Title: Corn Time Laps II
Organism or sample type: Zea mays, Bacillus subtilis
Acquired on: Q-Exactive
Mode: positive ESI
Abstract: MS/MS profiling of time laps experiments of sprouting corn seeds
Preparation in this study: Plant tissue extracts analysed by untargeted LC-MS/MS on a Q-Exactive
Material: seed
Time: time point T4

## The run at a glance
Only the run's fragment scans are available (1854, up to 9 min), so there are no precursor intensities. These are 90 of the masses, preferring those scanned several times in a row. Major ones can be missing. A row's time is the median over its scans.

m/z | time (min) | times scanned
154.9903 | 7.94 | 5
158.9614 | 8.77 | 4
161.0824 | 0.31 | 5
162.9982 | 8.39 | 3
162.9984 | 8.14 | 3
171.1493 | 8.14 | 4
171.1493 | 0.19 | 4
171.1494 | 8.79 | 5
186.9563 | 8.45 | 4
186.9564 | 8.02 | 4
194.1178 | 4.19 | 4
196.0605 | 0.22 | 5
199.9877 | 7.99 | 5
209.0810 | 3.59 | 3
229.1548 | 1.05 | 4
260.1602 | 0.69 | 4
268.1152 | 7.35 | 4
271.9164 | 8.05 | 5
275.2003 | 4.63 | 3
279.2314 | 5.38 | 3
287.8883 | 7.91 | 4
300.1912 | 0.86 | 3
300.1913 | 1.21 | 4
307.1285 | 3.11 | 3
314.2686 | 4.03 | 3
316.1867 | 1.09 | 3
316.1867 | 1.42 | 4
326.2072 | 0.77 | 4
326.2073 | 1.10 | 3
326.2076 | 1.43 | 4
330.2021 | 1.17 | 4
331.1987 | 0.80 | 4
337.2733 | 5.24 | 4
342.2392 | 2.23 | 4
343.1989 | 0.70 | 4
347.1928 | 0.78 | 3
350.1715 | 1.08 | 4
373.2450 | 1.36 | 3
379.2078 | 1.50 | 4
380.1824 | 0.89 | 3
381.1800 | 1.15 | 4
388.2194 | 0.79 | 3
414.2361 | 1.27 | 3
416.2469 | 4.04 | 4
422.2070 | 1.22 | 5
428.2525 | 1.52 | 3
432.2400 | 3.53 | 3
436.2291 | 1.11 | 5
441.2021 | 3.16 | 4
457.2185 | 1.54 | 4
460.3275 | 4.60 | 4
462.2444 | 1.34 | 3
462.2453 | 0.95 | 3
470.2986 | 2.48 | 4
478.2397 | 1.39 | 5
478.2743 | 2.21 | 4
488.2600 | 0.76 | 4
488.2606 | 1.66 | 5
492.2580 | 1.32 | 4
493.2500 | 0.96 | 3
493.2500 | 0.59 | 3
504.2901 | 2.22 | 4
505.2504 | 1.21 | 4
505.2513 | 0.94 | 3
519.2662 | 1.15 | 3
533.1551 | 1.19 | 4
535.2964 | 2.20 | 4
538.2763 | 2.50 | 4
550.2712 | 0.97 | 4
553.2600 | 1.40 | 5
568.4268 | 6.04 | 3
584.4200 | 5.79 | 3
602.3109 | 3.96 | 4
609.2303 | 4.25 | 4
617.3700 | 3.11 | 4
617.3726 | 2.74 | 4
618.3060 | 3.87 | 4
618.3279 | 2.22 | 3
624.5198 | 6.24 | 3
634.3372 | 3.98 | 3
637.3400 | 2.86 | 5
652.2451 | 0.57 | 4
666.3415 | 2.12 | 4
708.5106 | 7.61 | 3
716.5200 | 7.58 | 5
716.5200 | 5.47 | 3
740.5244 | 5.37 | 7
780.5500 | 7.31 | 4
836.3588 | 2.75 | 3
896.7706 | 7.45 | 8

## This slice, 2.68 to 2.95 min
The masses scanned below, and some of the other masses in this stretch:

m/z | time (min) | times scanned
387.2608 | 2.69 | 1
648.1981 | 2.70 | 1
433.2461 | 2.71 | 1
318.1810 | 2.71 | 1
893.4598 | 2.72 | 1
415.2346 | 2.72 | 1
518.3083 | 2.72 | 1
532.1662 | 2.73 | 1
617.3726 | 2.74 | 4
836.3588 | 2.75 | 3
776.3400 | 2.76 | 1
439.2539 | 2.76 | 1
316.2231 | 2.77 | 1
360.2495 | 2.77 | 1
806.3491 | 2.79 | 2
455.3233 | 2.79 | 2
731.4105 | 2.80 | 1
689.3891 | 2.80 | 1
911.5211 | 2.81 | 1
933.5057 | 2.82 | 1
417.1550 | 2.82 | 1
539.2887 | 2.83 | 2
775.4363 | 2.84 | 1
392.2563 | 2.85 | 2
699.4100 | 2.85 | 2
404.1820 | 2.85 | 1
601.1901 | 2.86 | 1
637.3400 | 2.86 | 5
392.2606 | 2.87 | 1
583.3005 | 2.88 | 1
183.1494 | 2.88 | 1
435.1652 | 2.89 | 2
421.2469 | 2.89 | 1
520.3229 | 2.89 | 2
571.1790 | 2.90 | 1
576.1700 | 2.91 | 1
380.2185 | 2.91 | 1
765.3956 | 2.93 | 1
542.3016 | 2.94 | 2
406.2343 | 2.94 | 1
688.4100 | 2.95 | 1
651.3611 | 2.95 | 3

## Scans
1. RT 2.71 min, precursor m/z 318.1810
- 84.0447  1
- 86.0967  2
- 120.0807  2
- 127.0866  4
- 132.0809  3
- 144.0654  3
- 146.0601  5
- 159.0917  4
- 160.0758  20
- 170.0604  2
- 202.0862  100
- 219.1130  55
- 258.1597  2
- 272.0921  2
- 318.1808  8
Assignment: Likely formula C17H23N3O3 ([M+H]+, ion C17H24N3O3+). Confidence 1.00. Class: Carboxylic acids and derivatives.
Possible structures for C17H23N3O3 [M+H]+ (probability): COC(=O)C(Cc1c[nH]c2ccccc12)NC(=O)C(N)C(C)C (in silico) 20%; other 80%
Peak assignments: 146.0601 = C9H8NO+; 160.0758 = C10H10NO+; 202.0862 = C12H12NO2+; 219.1130 = C12H15N2O2+ (C5H9NO lost); 318.1808 = C17H24N3O3+ (precursor)

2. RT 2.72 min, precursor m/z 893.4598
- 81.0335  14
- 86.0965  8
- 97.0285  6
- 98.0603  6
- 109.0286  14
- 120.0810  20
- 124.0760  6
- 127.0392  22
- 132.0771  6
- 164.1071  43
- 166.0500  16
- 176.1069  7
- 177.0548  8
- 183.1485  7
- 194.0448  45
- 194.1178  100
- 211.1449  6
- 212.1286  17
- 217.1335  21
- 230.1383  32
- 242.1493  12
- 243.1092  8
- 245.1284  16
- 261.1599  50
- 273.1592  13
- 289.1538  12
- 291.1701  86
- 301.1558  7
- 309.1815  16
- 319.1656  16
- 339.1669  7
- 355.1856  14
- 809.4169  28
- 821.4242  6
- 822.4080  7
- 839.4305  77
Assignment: Mass differences fit 3 H2O to 839.4305. Small ions: 127.0392 C6H7O3+, 124.0760 C7H10NO+, 120.0810 C8H10N+, 109.0286 C6H5O2+, 98.0603 C5H8NO+, 97.0285 C5H5O2+, 86.0965 C5H12N+.

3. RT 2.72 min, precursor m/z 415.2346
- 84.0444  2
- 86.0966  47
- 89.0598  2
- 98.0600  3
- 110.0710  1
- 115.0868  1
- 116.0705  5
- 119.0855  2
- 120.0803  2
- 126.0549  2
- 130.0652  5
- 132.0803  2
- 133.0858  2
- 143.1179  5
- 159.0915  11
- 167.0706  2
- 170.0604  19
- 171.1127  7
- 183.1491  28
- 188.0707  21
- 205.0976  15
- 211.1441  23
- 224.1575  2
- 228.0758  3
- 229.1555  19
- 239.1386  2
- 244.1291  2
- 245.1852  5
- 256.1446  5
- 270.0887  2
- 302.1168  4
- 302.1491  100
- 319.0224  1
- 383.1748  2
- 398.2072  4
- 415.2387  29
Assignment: Tentatively CC(C)CC(N)C(=O)N1CCCC1C(=O)NC(Cc1c[nH]c2ccccc12)C(=O)O or a related isomer (C22H30N4O4, [M+H]+). Confidence 0.52.
Possible structures for C22H30N4O4 [M+H]+ (probability): CC(C)CC(N)C(=O)N1CCCC1C(=O)NC(Cc1c[nH]c2ccccc12)C(=O)O 16%; other 84%
Peak assignments: 86.0966 = C5H12N+; 116.0705 = C5H10NO2+; 130.0652 = C9H8N+; 143.1179 = C7H15N2O+; 159.0915 = C10H11N2+; 170.0604 = C11H8NO+; 171.1127 = C8H15N2O2+; 183.1491 = C10H19N2O+; 188.0707 = C11H10NO2+; 205.0976 = C11H13N2O2+; 211.1441 = C11H19N2O2+; 229.1555 = C11H21N2O3+; 245.1852 = C12H25N2O3+; 256.1446 = C15H18N3O+; 302.1491 = C16H20N3O3+; 415.2387 = C22H31N4O4+ (precursor)

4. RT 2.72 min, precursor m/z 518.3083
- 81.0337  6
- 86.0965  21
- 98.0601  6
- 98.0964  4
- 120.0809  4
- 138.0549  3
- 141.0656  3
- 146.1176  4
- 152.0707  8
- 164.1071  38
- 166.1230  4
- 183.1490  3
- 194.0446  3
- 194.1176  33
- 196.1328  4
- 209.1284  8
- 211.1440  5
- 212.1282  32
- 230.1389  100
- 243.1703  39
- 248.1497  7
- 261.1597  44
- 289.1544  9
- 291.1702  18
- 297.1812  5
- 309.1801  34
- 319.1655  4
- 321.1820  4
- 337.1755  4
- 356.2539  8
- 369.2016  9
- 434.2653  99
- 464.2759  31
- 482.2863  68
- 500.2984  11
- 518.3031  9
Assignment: Formula candidates: C24H44N3O9+ 0.19. Mass differences fit H2O to 500.2984, 2 H2O to 482.2863, 3 H2O to 464.2759. Small ions: 86.0965 C5H12N+, 81.0337 C5H5O+.

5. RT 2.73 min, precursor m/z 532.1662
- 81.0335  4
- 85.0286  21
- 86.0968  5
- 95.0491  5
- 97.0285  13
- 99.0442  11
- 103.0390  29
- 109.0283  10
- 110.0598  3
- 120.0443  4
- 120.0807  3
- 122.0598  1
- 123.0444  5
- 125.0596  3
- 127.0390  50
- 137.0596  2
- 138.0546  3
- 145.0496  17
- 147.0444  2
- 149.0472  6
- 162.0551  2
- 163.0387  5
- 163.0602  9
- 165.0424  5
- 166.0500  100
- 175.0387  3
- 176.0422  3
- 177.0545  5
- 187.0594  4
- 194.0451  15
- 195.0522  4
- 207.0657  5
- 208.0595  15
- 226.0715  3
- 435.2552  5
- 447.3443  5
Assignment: Likely formula C22H29NO14 ([M+H]+, ion C22H30NO14+). Confidence 0.85.
Peak assignments: 81.0335 = C5H5O+; 85.0286 = C4H5O2+; 86.0968 = C5H12N+; 95.0491 = C6H7O+; 97.0285 = C5H5O2+; 99.0442 = C5H7O2+; 103.0390 = C4H7O3+; 109.0283 = C6H5O2+; 123.0444 = C7H7O2+; 127.0390 = C6H7O3+; 145.0496 = C6H9O4+; 163.0387 = C9H7O3+; 163.0602 = C6H11O5+; 166.0500 = C8H8NO3+; 177.0545 = C10H9O3+; 194.0451 = C9H8NO4+; 207.0657 = C11H11O4+; 208.0595 = C10H10NO4+

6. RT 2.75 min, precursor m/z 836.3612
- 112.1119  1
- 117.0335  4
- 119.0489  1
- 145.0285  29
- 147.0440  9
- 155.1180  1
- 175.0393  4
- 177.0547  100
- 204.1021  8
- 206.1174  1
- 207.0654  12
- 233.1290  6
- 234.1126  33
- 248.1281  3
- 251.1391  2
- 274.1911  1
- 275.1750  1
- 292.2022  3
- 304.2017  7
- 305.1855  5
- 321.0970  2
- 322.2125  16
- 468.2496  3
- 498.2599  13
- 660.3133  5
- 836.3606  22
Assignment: Likely formula C43H53N3O14 ([M+H]+, ion C43H54N3O14+). Confidence 0.81.
Peak assignments: 145.0285 = C9H5O2+; 147.0440 = C9H7O2+; 175.0393 = C10H7O3+; 177.0547 = C10H9O3+; 204.1021 = C12H14NO2+; 207.0654 = C11H11O4+; 233.1290 = C13H17N2O2+; 234.1126 = C13H16NO3+; 304.2017 = C17H26N3O2+; 305.1855 = C17H25N2O3+; 322.2125 = C17H28N3O3+; 498.2599 = C27H36N3O6+; 660.3133 = C33H46N3O11+; 836.3606 = C43H54N3O14+ (precursor)

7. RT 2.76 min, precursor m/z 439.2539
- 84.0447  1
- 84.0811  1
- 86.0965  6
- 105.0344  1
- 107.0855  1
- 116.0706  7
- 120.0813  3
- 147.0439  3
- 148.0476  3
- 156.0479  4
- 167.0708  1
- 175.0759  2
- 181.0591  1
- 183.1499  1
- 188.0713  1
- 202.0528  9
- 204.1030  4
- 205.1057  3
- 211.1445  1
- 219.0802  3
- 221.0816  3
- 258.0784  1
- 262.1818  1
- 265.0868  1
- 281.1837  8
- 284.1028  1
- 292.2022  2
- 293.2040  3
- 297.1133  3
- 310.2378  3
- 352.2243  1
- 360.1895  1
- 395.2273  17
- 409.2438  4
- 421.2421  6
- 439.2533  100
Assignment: Mass differences fit H2O to 421.2421, CH2O to 409.2438. Small ions: 120.0813 C8H10N+, 116.0706 C5H10NO2+, 107.0855 C8H11+, 86.0965 C5H12N+, 84.0811 C5H10N+, 84.0447 C4H6NO+.

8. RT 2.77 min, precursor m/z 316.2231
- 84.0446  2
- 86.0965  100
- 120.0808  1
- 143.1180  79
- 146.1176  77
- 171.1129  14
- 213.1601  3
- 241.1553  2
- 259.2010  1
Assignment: Likely formula C15H29N3O4 ([M+H]+, ion C15H30N3O4+). Confidence 0.99.
Peak assignments: 86.0965 = C5H12N+; 143.1180 = C7H15N2O+; 146.1176 = C7H16NO2+; 171.1129 = C8H15N2O2+

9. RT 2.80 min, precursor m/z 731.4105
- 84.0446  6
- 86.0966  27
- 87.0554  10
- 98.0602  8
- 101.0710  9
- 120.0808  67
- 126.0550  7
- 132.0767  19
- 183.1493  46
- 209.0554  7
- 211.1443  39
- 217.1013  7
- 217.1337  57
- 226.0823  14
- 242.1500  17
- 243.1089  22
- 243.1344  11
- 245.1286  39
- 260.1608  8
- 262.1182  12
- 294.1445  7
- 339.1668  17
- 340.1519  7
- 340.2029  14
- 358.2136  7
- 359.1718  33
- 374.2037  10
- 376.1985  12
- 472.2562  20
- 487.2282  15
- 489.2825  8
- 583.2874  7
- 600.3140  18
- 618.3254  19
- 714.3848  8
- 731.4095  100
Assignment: Likely formula C35H54N8O9 ([M+H]+, ion C35H55N8O9+). Confidence 0.85.
Possible structures for C35H54N8O9 [M+H]+ (probability): CC(C)CC(N)C(=O)N1CCCC1C(=O)NC(Cc1ccccc1)C(=O)NC(CC(N)=O)C(=O)NC(CCC(N)=O)C(=O)NC(CC(C)C)C(=O)O 16%; other 84%
Peak assignments: 84.0446 = C4H6NO+; 86.0966 = C5H12N+; 87.0554 = C3H7N2O+; 98.0602 = C5H8NO+; 101.0710 = C4H9N2O+; 120.0808 = C8H10N+; 126.0550 = C6H8NO2+; 132.0767 = C4H10N3O2+; 183.1493 = C10H19N2O+; 209.0554 = C9H9N2O4+; 211.1443 = C11H19N2O2+; 217.1337 = C13H17N2O+; 226.0823 = C9H12N3O4+; 242.1500 = C11H20N3O3+; 245.1286 = C14H17N2O2+; 262.1182 = C13H16N3O3+; 294.1445 = C14H20N3O4+; 340.2029 = C20H26N3O2+; 358.2136 = C20H28N3O3+; 374.2037 = C15H28N5O6+; 618.3254 = C29H44N7O8+; 714.3848 = C35H52N7O9+ (NH3 lost); 731.4095 = C35H55N8O9+ (precursor)

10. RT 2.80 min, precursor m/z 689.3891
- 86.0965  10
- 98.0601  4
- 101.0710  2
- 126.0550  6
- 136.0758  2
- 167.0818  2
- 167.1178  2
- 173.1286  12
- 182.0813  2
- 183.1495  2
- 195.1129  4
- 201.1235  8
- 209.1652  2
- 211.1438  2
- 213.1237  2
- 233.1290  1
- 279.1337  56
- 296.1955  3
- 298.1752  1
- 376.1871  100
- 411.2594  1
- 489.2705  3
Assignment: Likely formula C34H52N6O9 ([M+H]+, ion C34H53N6O9+). Confidence 0.89.
Peak assignments: 86.0965 = C5H12N+; 126.0550 = C6H8NO2+; 173.1286 = C8H17N2O2+; 201.1235 = C9H17N2O3+; 279.1337 = C14H19N2O4+; 376.1871 = C19H26N3O5+

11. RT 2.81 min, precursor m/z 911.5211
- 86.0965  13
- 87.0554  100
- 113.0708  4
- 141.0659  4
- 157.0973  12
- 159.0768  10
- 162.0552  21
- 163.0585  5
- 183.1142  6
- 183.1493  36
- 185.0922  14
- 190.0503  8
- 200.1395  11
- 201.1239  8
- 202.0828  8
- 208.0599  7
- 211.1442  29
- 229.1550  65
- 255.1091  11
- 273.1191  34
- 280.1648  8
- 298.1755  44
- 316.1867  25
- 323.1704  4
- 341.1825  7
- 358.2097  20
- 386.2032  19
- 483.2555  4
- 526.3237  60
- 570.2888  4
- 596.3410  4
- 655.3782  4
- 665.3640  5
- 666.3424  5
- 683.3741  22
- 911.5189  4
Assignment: Small ions: 159.0768 C6H11N2O3+, 157.0973 C7H13N2O2+, 87.0554 C3H7N2O+, 86.0965 C5H12N+.

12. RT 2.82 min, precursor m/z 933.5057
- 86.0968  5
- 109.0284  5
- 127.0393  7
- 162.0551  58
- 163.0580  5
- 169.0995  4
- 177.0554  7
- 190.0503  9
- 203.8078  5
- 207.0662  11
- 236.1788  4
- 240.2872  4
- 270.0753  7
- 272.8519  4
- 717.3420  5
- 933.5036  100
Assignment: Small ions: 127.0393 C6H7O3+, 86.0968 C5H12N+.

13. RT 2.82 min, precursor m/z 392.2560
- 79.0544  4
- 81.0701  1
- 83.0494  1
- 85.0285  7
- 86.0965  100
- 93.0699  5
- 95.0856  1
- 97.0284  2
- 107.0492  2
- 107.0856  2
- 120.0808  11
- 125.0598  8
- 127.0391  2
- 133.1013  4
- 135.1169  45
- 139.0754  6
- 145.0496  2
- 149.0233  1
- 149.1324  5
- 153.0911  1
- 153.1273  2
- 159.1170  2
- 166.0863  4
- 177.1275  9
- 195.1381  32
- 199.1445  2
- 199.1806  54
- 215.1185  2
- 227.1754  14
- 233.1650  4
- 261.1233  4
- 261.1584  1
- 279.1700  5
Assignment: Tentatively Leu-Leu-Phe, CC(C)CC(N)C(=O)NC(CC(C)C)C(=O)NC(Cc1ccccc1)C(=O)O or a related isomer (C21H33N3O4, [M+H]+). A better scan would help confirm this. Confidence 0.51.
Possible structures for C21H33N3O4 [M+H]+ (probability): Leu-Leu-Phe, CC(C)CC(N)C(=O)NC(CC(C)C)C(=O)NC(Cc1ccccc1)C(=O)O 17%; Ile-Leu-Phe, CCC(C)C(N)C(=O)NC(CC(C)C)C(=O)NC(Cc1ccccc1)C(=O)O 4%; Leu-Ile-Phe, CCC(C)C(NC(=O)C(N)CC(C)C)C(=O)NC(Cc1ccccc1)C(=O)O 4%; Ile-Ile-Phe, CCC(C)C(N)C(=O)NC(C(=O)NC(Cc1ccccc1)C(=O)O)C(C)CC 3%; other 72%
Peak assignments: 79.0544 = C6H7+; 85.0285 = C4H5O2+; 86.0965 = C5H12N+; 93.0699 = C7H9+; 120.0808 = C8H10N+; 125.0598 = C7H9O2+; 133.1013 = C10H13+; 135.1169 = C10H15+; 139.0754 = C8H11O2+; 149.1324 = C11H17+; 177.1275 = C12H17O+; 195.1381 = C12H19O2+; 199.1806 = C11H23N2O+; 227.1754 = C12H23N2O2+; 279.1700 = C15H23N2O3+

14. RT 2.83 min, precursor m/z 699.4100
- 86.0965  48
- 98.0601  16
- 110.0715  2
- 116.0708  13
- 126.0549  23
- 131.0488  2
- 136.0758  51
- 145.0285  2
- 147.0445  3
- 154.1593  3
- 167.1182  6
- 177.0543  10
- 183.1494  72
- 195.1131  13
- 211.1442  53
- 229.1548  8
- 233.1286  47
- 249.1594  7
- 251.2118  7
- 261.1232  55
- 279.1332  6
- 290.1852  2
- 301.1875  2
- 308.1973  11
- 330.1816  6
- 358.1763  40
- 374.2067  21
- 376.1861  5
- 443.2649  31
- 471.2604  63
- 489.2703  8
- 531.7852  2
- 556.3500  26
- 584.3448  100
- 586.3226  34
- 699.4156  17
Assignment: Small ions: 167.1182 C9H15N2O+, 136.0758 C8H10NO+, 116.0708 C5H10NO2+, 98.0601 C5H8NO+, 86.0965 C5H12N+.

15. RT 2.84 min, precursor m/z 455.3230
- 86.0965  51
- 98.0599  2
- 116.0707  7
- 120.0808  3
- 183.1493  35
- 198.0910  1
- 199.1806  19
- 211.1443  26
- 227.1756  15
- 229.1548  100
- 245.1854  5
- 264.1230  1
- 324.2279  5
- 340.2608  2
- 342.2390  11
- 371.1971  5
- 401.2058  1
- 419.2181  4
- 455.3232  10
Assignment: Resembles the [M+H]+ spectrum of diprotin A (CCC(C)C(N)C(=O)N1CCCC1C(=O)NC(C(=O)O)C(C)CC, m/z 342.2387); the precursor differs by +C6H11NO. 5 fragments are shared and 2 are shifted. Likely C23H42N4O5, observed as [M+H]+. Treat the relationship as a lead only.
Peak assignments: 86.0965 = C5H12N+; 98.0599 = C5H8NO+; 116.0707 = C5H10NO2+; 183.1493 = C10H19N2O+; 199.1806 = C11H23N2O+; 211.1443 = C11H19N2O2+; 229.1548 = C11H21N2O3+; 245.1854 = C12H25N2O3+; 324.2279 = C17H30N3O3+; 342.2390 = C17H32N3O4+; 455.3232 = C23H43N4O5+ (precursor)

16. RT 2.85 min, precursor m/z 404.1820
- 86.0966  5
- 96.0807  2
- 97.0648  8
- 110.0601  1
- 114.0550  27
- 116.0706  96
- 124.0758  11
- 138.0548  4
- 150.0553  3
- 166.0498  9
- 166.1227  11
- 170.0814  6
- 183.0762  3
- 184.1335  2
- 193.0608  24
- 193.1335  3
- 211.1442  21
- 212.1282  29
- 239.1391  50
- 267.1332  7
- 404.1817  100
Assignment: Formula candidates: C20H26N3O6+ 0.55. The first would be C20H25N3O6 as [M+H]+. Under C20H26N3O6+: assigned product ions: 267.1332 C13H19N2O4+, 239.1391 C12H19N2O3+, 212.1282 C11H18NO3+, 211.1442 C11H19N2O2+, 193.0608 C9H9N2O3+, 170.0814 C8H12NO3+, 166.1227 C10H16NO+, 166.0498 C8H8NO3+, 124.0758 C7H10NO+, 116.0706 C5H10NO2+, 114.0550 C5H8NO2+, 97.0648 C6H9O+, 86.0966 C5H12N+.

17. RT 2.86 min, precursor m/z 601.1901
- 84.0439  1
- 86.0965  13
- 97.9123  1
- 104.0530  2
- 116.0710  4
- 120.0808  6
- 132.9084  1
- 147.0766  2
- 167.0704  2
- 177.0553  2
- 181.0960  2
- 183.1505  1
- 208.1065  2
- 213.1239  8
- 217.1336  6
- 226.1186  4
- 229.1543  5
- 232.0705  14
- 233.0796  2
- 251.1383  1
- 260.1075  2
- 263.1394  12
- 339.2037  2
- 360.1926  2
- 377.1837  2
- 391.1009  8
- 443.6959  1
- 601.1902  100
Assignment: Small ions: 147.0766 C5H11N2O3+, 120.0808 C8H10N+, 116.0710 C5H10NO2+, 86.0965 C5H12N+, 84.0439 C4H6NO+.

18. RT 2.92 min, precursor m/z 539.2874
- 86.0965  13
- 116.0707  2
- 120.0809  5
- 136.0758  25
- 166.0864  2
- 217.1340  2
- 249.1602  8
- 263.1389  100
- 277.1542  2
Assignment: The ion is C29H39N4O6+. Confidence 0.99.
Peak assignments: 86.0965 = C5H12N+; 120.0809 = C8H10N+; 136.0758 = C8H10NO+; 249.1602 = C14H21N2O2+; 263.1389 = C14H19N2O3+

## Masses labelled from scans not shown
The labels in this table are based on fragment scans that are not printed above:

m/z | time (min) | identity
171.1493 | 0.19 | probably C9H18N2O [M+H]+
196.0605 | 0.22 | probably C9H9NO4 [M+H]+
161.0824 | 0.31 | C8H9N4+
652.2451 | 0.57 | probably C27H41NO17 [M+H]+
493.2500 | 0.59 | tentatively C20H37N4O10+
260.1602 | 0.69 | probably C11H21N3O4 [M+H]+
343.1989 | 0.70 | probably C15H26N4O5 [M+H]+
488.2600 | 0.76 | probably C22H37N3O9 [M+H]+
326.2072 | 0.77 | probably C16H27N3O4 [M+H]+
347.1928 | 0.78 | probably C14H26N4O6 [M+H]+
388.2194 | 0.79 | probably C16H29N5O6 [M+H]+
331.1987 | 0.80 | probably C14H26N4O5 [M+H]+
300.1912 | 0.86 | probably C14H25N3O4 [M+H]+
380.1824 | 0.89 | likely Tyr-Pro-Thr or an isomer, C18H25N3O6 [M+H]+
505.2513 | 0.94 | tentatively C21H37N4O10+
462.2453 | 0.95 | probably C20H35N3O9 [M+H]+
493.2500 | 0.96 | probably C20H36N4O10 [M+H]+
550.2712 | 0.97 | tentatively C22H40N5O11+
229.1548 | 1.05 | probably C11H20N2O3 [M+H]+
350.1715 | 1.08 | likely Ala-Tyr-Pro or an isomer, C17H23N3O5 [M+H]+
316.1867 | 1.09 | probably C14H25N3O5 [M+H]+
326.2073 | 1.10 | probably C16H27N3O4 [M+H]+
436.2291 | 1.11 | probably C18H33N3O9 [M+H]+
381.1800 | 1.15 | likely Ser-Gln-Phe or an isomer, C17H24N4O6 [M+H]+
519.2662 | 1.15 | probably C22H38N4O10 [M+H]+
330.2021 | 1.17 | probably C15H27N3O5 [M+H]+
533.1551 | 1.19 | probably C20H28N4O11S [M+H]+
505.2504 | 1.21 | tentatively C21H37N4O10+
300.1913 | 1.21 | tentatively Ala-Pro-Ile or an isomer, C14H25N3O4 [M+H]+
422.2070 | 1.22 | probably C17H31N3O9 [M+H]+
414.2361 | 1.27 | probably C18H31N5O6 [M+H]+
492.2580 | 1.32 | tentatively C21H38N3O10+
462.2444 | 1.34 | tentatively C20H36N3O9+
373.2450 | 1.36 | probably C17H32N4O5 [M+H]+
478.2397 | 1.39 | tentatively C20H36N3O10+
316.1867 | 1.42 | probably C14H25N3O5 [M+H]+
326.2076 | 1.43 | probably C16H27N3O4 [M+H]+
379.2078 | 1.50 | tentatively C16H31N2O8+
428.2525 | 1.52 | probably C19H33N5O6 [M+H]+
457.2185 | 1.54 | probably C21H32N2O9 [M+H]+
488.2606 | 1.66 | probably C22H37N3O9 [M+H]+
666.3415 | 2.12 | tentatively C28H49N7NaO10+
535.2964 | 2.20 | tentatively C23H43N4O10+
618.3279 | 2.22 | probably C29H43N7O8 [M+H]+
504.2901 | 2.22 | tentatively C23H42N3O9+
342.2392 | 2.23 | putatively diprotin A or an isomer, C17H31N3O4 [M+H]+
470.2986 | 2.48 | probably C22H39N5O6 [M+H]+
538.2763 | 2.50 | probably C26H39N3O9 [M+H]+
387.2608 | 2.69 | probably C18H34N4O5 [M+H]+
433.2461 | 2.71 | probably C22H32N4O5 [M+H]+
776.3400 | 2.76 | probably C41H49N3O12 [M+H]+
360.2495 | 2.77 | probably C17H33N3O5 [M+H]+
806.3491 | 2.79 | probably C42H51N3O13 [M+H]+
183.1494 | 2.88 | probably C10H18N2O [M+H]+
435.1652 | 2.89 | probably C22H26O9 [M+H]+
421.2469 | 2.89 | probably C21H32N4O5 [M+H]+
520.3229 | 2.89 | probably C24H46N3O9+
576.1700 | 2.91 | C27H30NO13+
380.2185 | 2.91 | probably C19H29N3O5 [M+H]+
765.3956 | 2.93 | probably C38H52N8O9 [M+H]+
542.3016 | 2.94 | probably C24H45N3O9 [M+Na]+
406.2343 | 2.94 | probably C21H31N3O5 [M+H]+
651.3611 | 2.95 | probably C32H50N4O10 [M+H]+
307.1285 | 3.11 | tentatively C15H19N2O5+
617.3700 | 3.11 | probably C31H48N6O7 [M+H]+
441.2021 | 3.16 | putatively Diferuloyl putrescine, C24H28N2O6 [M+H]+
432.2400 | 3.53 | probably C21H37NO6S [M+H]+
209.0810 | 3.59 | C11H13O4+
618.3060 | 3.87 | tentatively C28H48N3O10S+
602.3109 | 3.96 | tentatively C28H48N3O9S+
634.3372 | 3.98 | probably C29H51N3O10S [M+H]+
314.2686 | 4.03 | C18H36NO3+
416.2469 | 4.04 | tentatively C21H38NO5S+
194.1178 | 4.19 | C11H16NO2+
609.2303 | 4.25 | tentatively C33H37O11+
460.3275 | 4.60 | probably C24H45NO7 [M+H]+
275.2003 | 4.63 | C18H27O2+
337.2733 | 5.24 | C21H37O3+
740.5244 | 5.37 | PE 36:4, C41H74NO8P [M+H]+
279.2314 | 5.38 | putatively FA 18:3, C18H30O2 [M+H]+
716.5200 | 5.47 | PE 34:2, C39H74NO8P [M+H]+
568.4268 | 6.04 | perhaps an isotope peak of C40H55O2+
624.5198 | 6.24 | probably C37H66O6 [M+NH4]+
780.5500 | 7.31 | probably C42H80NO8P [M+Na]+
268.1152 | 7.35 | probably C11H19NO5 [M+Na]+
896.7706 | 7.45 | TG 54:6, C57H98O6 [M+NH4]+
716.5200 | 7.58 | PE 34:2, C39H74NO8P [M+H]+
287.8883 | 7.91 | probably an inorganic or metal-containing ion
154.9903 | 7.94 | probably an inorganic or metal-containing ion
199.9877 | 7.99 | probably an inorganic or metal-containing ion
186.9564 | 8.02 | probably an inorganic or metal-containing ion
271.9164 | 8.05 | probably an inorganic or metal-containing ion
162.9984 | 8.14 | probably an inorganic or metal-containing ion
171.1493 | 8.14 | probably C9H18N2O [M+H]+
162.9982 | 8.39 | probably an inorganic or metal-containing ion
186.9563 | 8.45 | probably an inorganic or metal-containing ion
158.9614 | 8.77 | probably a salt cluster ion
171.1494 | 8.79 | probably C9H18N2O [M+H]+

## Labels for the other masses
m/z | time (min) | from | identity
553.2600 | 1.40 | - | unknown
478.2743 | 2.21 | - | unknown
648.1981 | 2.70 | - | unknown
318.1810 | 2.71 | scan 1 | probably C17H23N3O3 [M+H]+
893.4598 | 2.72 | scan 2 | unknown
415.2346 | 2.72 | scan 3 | tentatively CC(C)CC(N)C(=O)N1CCCC1C(=O)NC(Cc1c[nH]c2ccccc12)C(=O)O or an isomer, C22H30N4O4 [M+H]+
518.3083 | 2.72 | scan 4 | unknown
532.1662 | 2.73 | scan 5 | probably C22H29NO14 [M+H]+
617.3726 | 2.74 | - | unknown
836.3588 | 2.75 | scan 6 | probably C43H53N3O14 [M+H]+
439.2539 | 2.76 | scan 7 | unknown
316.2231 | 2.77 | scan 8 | probably C15H29N3O4 [M+H]+
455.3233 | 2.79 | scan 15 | probably C23H42N4O5 [M+H]+
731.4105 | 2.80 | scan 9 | probably C35H54N8O9 [M+H]+
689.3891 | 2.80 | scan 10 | probably C34H52N6O9 [M+H]+
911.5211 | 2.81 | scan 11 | unknown
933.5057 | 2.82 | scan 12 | unknown
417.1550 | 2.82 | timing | probably [M+H-H2O]+ of the molecule that gives 435.1652 (C22H26O9)
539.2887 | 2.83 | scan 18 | C29H39N4O6+
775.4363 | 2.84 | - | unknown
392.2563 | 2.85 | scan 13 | tentatively Leu-Leu-Phe or an isomer, C21H33N3O4 [M+H]+
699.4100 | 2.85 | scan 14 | unknown
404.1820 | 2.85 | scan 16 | unknown
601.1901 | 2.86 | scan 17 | unknown
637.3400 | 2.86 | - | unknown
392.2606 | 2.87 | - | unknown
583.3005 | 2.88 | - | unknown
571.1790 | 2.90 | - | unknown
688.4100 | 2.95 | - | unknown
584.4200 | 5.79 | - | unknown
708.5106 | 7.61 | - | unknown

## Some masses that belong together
- At 2.89 min, 2 masses probably come from one molecule, C22H26O9: 435.1652 [M+H]+ and 417.1550 [M+H-H2O]+.